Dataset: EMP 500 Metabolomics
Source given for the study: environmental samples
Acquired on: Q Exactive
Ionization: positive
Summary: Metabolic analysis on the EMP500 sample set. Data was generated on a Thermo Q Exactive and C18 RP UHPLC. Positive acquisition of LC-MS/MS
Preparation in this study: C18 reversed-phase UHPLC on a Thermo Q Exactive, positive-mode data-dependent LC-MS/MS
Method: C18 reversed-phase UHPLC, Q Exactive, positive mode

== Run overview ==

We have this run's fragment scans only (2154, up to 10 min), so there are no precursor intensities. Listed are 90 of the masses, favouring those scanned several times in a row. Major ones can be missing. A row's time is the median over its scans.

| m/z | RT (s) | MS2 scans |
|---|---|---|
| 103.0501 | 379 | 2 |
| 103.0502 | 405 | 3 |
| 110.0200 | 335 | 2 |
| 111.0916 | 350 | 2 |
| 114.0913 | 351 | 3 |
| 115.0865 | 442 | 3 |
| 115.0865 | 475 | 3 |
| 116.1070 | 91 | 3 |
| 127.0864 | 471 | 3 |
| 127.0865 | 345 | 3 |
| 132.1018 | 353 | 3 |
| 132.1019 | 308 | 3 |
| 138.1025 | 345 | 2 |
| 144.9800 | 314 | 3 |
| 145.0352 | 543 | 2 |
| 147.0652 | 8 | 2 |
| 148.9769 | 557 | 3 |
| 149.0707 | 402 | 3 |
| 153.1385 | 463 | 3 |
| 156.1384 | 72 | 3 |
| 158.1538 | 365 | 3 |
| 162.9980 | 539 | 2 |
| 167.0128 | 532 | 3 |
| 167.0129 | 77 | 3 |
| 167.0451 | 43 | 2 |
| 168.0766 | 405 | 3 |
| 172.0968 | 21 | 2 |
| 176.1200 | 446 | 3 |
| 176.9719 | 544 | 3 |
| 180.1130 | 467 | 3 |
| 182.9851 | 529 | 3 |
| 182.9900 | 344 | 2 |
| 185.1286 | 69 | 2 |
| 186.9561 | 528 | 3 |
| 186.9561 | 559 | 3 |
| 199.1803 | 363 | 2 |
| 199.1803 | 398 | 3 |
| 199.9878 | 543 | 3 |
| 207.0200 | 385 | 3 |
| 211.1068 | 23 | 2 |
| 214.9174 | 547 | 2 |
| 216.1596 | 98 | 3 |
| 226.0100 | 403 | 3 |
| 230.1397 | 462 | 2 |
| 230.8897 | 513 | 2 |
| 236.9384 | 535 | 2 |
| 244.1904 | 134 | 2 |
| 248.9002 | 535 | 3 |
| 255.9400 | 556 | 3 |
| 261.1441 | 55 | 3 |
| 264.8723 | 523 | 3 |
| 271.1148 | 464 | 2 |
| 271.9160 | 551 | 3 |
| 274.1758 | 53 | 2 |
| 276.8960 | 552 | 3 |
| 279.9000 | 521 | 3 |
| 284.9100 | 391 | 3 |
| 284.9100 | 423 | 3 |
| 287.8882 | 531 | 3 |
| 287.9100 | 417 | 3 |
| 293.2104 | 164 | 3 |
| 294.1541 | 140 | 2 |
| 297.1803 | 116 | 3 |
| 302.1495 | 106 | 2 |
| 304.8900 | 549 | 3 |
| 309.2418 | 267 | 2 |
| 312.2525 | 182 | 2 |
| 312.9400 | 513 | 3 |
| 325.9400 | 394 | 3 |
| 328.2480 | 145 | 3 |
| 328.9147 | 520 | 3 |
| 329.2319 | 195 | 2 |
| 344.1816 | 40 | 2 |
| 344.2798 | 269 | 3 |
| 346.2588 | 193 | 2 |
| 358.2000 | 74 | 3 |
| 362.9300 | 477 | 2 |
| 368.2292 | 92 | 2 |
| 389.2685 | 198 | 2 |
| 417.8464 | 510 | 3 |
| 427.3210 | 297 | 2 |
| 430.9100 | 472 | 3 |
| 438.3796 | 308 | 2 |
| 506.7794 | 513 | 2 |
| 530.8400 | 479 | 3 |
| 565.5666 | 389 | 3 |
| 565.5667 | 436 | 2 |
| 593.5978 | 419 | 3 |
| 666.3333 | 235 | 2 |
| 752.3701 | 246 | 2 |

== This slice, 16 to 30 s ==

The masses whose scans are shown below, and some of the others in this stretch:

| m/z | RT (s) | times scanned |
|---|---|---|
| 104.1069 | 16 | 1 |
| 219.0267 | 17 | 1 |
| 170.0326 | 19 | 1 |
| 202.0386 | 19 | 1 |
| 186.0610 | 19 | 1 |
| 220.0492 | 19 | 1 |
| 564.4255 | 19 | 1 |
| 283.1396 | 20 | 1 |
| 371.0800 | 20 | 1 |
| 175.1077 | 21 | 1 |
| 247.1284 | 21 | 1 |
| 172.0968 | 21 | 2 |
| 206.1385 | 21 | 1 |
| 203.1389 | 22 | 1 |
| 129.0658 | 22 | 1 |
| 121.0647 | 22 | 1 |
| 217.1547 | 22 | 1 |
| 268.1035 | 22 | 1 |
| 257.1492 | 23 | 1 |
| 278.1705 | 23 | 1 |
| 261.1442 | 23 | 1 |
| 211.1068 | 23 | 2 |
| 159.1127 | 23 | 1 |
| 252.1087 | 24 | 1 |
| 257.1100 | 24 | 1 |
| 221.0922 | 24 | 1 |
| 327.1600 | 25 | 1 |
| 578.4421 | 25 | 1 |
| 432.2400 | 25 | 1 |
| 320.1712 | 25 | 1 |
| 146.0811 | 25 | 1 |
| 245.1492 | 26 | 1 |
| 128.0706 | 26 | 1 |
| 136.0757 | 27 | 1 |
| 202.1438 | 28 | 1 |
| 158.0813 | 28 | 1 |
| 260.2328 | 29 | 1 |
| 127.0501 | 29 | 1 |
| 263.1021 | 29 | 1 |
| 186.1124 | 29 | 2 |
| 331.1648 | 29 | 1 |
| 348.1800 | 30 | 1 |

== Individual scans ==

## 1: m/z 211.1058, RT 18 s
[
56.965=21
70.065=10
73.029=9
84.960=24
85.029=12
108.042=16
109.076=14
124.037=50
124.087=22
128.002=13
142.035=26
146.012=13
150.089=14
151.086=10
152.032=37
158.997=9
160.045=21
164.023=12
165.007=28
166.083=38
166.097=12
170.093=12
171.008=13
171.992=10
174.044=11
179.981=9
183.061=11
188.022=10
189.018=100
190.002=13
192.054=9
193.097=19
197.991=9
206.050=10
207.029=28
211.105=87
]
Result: Tentative composition C8H16N2NaO3+. Another ion of the same compound would help confirm this.

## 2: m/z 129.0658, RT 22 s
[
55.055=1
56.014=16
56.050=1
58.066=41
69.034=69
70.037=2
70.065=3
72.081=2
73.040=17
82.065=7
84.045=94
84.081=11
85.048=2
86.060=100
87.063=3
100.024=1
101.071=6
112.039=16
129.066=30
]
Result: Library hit: 5,6-dihydro thymine; C5H8N2O2; [M+H]+; CC1CN=C(O)N=C1O. (Diazines).
Peak formulas, by exact mass:
  56.014: C2H2NO+
  58.066: C3H8N+
  69.034: C4H5O+
  73.040: C2H5N2O+
  84.045: C4H6NO+
  86.060: C4H8NO+
  101.071: C4H9N2O+
  112.039: C5H6NO2+
  129.066: precursor

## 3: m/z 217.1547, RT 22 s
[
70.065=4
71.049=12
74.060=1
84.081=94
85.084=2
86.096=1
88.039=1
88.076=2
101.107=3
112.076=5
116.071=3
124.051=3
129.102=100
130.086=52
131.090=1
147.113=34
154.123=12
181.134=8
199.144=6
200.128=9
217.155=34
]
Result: Putatively Lys-C4:0 (C10H20N2O3, [M+H]+): CCCC(=O)NC(CCCCN)C(=O)O Alternative with the same formula: C4:0 N-Acyl Lysine (CCCC(=O)NCCCCC(N)C(=O)O).
Peak formulas, by exact mass:
  70.065: C4H8N+
  71.049: C4H7O+
  74.060: C3H8NO+
  84.081: C5H10N+
  86.096: C5H12N+
  88.039: C3H6NO2+
  88.076: C4H10NO+
  101.107: C5H13N2+
  112.076: C6H10NO+
  116.071: C5H10NO2+
  129.102: C6H13N2O+
  130.086: C6H12NO2+
  147.113: C6H15N2O2+
  154.123: C9H16NO+
  181.134: C10H17N2O+
  199.144: C10H19N2O2+
  200.128: C10H18NO3+
  217.155: precursor

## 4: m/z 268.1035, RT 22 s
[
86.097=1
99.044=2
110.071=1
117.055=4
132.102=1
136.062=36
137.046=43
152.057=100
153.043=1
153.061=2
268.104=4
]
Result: C10H14N5O4+; most likely C10H13N5O4 as [M+H]+. No structure assigned. Estimated probability 1.00. Class: Purine nucleosides.
Ranked candidates for C10H13N5O4 [M+H]+:
  14% 2'-Deoxyguanosine, N=c1nc(O)c2ncn(C3CC(O)C(CO)O3)c2[nH]1
  86% something else
Peak formulas, by exact mass:
  136.062: C5H6N5+
  137.046: C5H5N4O+
  152.057: C5H6N5O+
  268.104: precursor

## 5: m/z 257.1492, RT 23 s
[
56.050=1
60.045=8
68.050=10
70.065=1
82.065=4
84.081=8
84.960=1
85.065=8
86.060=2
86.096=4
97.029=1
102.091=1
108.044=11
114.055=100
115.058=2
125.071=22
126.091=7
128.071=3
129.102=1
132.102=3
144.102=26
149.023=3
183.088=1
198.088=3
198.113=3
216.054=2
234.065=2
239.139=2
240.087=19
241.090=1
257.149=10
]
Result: C12H21N2O4+; most likely C12H20N2O4 as [M+H]+. No structure assigned. Estimated probability 0.79.
Peak formulas, by exact mass:
  60.045: C2H6NO+
  68.050: C4H6N+
  84.081: C5H10N+
  85.065: C5H9O+
  108.044: C6H6NO+
  114.055: C5H8NO2+
  125.071: C6H9N2O+
  126.091: C7H12NO+
  144.102: C7H14NO2+
  257.149: precursor

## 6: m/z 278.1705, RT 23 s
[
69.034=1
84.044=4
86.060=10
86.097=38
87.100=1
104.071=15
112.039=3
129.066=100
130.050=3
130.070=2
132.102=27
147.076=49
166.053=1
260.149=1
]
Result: Tentative composition C11H24N3O5+. Another ion of the same compound would help confirm this. Estimated probability 0.89.
Peak formulas, by exact mass:
  84.044: C4H6NO+
  86.060: C4H8NO+
  86.097: C5H12N+
  104.071: C4H10NO2+
  129.066: C5H9N2O2+
  132.102: C6H14NO2+
  147.076: C5H11N2O3+

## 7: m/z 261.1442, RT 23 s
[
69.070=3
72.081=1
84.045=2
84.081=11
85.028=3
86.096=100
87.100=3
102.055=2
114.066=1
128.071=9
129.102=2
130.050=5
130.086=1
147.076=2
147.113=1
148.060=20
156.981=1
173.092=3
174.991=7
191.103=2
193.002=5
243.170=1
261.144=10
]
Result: Leu-Glu, C11H20N2O5, [M+H]+, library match (level 2). SMILES CC(C)CC(N)C(=O)NC(CCC(=O)O)C(=O)O The spectrum does not separate it from Isoleucylglutamate (CCC(C)C(N)C(=O)NC(CCC(=O)O)C(=O)O). (Carboxylic acids and derivatives).
Peak formulas, by exact mass:
  69.070: C5H9+
  72.081: C4H10N+
  84.045: C4H6NO+
  84.081: C5H10N+
  85.028: C4H5O2+
  86.096: C5H12N+
  102.055: C4H8NO2+
  129.102: C6H13N2O+
  130.050: C5H8NO3+
  130.086: C6H12NO2+
  147.076: C5H11N2O3+
  147.113: C6H15N2O2+
  148.060: C5H10NO4+
  261.144: precursor

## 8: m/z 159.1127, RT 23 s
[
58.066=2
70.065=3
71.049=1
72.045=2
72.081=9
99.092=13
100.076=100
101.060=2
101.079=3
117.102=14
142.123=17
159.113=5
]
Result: Tentatively N-(3-acetamidopropyl)acetamide, CC(=O)NCCCNC(C)=O (C7H14N2O2, [M+H]+). Estimated probability 0.70. Class: Carboxylic acids and derivatives.
Ranked candidates for C7H14N2O2 [M+H]+:
  70% N-(3-acetamidopropyl)acetamide, CC(=O)NCCCNC(C)=O
  30% something else
Peak formulas, by exact mass:
  72.081: C4H10N+
  99.092: C5H11N2+
  100.076: C5H10NO+
  117.102: C5H13N2O+
  159.113: precursor

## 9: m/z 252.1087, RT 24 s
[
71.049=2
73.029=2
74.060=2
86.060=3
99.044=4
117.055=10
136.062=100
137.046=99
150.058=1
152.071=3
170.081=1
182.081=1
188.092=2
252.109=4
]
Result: Tentatively Deoxyadenosine, Nc1ncnc2c1ncn2C1CC(O)C(CO)O1 (C10H13N5O3, [M+H]+). Estimated probability 0.59.
Ranked candidates for C10H13N5O3 [M+H]+:
  59% Deoxyadenosine, Nc1ncnc2c1ncn2C1CC(O)C(CO)O1
  4% 5'-deoxyadenosine, CC1OC(n2cnc3c(N)ncnc32)C(O)C1O
  4% cordycepin, Nc1ncnc2c1ncn2C1OC(CO)CC1O
  33% something else
Peak formulas, by exact mass:
  117.055: C5H9O3+
  136.062: C5H6N5+
  137.046: C5H5N4O+
  252.109: precursor

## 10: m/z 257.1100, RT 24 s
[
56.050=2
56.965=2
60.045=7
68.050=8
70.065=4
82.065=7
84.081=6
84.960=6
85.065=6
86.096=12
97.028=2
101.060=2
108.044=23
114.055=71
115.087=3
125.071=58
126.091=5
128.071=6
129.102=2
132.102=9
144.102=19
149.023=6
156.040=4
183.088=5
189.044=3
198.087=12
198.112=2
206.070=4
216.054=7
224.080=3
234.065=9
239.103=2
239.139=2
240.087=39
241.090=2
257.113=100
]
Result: By mass alone: 144.102 C7H14NO2+, 132.102 C6H14NO2+, 128.071 C6H10NO2+, 126.091 C7H12NO+, 114.055 C5H8NO2+, 86.096 C5H12N+, 85.065 C5H9O+, 84.081 C5H10N+, 82.065 C5H8N+, 68.050 C4H6N+, 60.045 C2H6NO+. Formula: undetermined. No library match.

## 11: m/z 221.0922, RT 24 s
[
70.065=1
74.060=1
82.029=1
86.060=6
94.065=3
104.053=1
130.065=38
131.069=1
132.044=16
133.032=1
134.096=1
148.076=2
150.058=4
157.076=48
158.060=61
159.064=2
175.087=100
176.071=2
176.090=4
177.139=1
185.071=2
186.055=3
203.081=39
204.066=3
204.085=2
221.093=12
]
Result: Tentatively Oxindolylalanine, NC(CC1C(=O)Nc2ccccc21)C(=O)O (C11H12N2O3, [M+H]+). Estimated probability 0.63.
Ranked candidates for C11H12N2O3 [M+H]+:
  63% Oxindolylalanine, NC(CC1C(=O)Nc2ccccc21)C(=O)O
  4% O=C(O)C1CC2c3ccccc3NOC2N1
  4% 2-(3-amino-2-oxo-3,4-dihydro-1H-quinolin-4-yl)acetic acid, NC1C(=O)Nc2ccccc2C1CC(=O)O
  3% O=C(O)C1CC2(O)c3ccccc3NC2N1
  26% something else
Peak formulas, by exact mass:
  86.060: C4H8NO+
  130.065: C9H8N+
  132.044: C8H6NO+
  157.076: C10H9N2+
  158.060: C10H8NO+
  175.087: C10H11N2O+
  203.081: C11H11N2O2+
  221.093: precursor

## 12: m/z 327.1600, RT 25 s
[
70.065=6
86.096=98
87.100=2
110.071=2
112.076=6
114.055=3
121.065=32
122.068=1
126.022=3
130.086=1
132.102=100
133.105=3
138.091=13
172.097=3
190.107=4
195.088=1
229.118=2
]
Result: By mass alone: 138.091 C8H12NO+, 132.102 C6H14NO2+, 121.065 C8H9O+, 112.076 C6H10NO+, 86.096 C5H12N+, 70.065 C4H8N+. Formula: undetermined. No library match.

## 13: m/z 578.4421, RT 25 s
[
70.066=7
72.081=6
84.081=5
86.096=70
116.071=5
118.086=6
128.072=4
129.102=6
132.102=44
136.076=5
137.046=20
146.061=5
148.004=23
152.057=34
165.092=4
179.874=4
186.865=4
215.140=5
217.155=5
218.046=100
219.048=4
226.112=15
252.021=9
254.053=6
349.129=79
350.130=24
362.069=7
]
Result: By mass alone: 136.076 C8H10NO+, 118.086 C5H12NO2+, 86.096 C5H12N+, 72.081 C4H10N+, 70.066 C4H8N+. Formula: undetermined. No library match.

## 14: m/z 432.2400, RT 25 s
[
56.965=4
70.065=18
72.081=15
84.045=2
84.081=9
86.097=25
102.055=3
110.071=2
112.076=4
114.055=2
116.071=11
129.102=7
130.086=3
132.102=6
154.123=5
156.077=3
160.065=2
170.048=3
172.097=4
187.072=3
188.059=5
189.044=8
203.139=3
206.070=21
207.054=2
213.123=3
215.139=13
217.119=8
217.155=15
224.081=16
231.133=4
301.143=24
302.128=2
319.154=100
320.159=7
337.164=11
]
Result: By mass alone: 154.123 C9H16NO+, 116.071 C5H10NO2+, 86.097 C5H12N+, 84.081 C5H10N+, 72.081 C4H10N+, 70.065 C4H8N+. Formula: undetermined. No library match.

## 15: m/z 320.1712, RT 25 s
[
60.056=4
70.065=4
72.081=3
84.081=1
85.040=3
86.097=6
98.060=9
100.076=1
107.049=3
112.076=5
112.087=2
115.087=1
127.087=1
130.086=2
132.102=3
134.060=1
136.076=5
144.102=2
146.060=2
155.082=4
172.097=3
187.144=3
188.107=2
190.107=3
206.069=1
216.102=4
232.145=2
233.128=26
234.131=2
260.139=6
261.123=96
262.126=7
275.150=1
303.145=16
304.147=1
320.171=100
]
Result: Tentatively N=C(N)NCCCC1NC(=O)C(Cc2ccc(O)cc2)NC1=O or a related isomer (C15H21N5O3, [M+H]+). Estimated probability 0.66.
Peak formulas, by exact mass:
  86.097: C5H12N+
  98.060: C5H8NO+
  112.076: C6H10NO+
  136.076: C8H10NO+
  216.102: C13H14NO2+
  233.128: C13H17N2O2+
  260.139: C14H18N3O2+
  261.123: C14H17N2O3+
  303.145: C15H19N4O3+
  320.171: precursor

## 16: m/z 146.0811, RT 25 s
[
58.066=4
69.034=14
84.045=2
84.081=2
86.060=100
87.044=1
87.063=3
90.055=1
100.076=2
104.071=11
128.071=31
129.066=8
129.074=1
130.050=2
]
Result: [M+H]+ of C6H11NO3, probably 4-acetamidobutanoate, CC(=O)NCCCC(=O)O. Estimated probability 0.73.
Ranked candidates for C6H11NO3 [M+H]+:
  73% 4-acetamidobutanoate, CC(=O)NCCCC(=O)O
  27% something else
Peak formulas, by exact mass:
  69.034: C4H5O+
  86.060: C4H8NO+ (*CCNC(C)=O)
  104.071: C4H10NO2+
  128.071: C6H10NO2+

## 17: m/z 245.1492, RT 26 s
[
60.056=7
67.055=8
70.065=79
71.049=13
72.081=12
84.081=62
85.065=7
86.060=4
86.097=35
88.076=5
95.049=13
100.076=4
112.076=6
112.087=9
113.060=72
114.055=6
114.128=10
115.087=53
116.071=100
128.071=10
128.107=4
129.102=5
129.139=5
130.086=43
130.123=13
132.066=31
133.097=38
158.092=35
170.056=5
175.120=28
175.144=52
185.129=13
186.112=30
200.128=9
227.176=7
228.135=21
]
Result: C11H21N2O4+; most likely C11H20N2O4 as [M+H]+. No structure assigned. Estimated probability 0.89. Class: Carboxylic acids and derivatives.
Ranked candidates for C11H20N2O4 [M+H]+:
  11% CC(=CC(=O)NC(CCCN)C(=O)O)CCO (in silico)
  7% CC(=CC(=O)NCCCC(N)C(=O)O)CCO (in silico)
  82% something else
Peak formulas, by exact mass:
  67.055: C5H7+
  70.065: C4H8N+
  71.049: C4H7O+
  72.081: C4H10N+
  84.081: C5H10N+
  85.065: C5H9O+
  86.060: C4H8NO+
  86.097: C5H12N+
  88.076: C4H10NO+
  95.049: C6H7O+
  100.076: C5H10NO+
  112.076: C6H10NO+
  113.060: C6H9O2+
  114.055: C5H8NO2+
  114.128: C7H16N+
  115.087: C5H11N2O+
  116.071: C5H10NO2+
  128.071: C6H10NO2+
  128.107: C7H14NO+
  129.102: C6H13N2O+
  129.139: C7H17N2+
  130.086: C6H12NO2+
  130.123: C7H16NO+
  132.066: C5H10NO3+
  133.097: C5H13N2O2+
  175.144: C8H19N2O2+
  185.129: C9H17N2O2+
  186.112: C9H16NO3+
  200.128: C10H18NO3+

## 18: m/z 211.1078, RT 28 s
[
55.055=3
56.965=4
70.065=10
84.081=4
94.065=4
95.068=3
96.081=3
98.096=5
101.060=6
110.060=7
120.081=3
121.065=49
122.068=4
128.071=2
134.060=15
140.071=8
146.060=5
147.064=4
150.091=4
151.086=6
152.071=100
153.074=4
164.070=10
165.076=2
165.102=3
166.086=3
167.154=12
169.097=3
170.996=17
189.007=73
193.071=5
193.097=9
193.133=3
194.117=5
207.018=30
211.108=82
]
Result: Ion formula C10H15N2O3+; adduct and structure open. A better scan would help confirm this. Estimated probability 0.95.
Peak formulas, by exact mass:
  70.065: C4H8N+
  84.081: C5H10N+
  98.096: C6H12N+
  101.060: C5H9O2+
  110.060: C6H8NO+
  121.065: C8H9O+
  134.060: C8H8NO+
  140.071: C7H10NO2+
  146.060: C9H8NO+
  150.091: C9H12NO+
  151.086: C8H11N2O+
  152.071: C8H10NO2+
  164.070: C9H10NO2+
  193.097: C10H13N2O2+
  211.108: precursor

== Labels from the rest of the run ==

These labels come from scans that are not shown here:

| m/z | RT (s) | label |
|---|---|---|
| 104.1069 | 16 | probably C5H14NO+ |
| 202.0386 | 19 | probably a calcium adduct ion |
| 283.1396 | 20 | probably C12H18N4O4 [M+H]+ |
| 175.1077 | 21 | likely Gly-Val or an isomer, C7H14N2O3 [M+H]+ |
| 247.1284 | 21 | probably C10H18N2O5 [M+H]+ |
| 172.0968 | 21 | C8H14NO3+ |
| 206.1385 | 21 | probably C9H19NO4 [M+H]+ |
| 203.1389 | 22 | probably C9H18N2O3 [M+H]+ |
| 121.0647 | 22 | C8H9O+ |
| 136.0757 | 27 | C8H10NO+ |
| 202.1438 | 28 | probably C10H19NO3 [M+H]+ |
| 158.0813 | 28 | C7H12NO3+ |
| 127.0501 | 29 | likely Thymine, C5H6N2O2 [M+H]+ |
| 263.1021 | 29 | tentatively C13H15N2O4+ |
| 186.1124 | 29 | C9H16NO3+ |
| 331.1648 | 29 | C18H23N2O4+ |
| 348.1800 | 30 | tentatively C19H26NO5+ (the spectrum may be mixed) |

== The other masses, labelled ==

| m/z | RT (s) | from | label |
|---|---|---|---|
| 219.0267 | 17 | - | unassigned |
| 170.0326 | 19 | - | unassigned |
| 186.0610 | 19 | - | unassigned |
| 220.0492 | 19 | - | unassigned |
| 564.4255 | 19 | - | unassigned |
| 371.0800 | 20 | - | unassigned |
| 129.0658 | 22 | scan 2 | putatively 5,6-dihydro thymine, C5H8N2O2 [M+H]+ |
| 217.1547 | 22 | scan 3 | putatively Lys-C4:0 or an isomer, C10H20N2O3 [M+H]+ |
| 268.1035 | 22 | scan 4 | probably C10H13N5O4 [M+H]+ |
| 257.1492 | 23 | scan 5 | probably C12H20N2O4 [M+H]+ |
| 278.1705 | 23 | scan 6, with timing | probably [M+NH4]+ of the molecule that gives 261.1442 (putatively Leu-Glu or an isomer) |
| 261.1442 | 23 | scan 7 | putatively Leu-Glu or an isomer, C11H20N2O5 [M+H]+ |
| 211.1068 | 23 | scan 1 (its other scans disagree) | tentatively C8H16N2NaO3+ |
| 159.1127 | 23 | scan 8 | tentatively N-(3-acetamidopropyl)acetamide, C7H14N2O2 [M+H]+ |
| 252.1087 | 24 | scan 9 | tentatively Deoxyadenosine, C10H13N5O3 [M+H]+ |
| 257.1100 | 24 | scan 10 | unassigned |
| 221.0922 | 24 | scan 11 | tentatively Oxindolylalanine, C11H12N2O3 [M+H]+ |
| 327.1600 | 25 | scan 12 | unassigned |
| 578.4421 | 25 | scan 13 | unassigned |
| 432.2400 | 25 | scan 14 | unassigned |
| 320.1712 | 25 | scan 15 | tentatively N=C(N)NCCCC1NC(=O)C(Cc2ccc(O)cc2)NC1=O or an isomer, C15H21N5O3 [M+H]+ |
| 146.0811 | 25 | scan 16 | likely 4-acetamidobutanoate, C6H11NO3 [M+H]+ |
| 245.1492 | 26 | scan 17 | probably C11H20N2O4 [M+H]+ |
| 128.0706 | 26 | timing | probably [M+H-H2O]+ of the molecule that gives 146.0811 (likely 4-acetamidobutanoate) |
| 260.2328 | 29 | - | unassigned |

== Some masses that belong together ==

- At 23 s, 2 masses probably come from one molecule, putatively Leu-Glu or an isomer (C11H20N2O5): 261.1442 [M+H]+ and 278.1705 [M+NH4]+.
- At 25 s, 2 masses probably come from one molecule, likely 4-acetamidobutanoate (C6H11NO3): 146.0811 [M+H]+ and 128.0706 [M+H-H2O]+.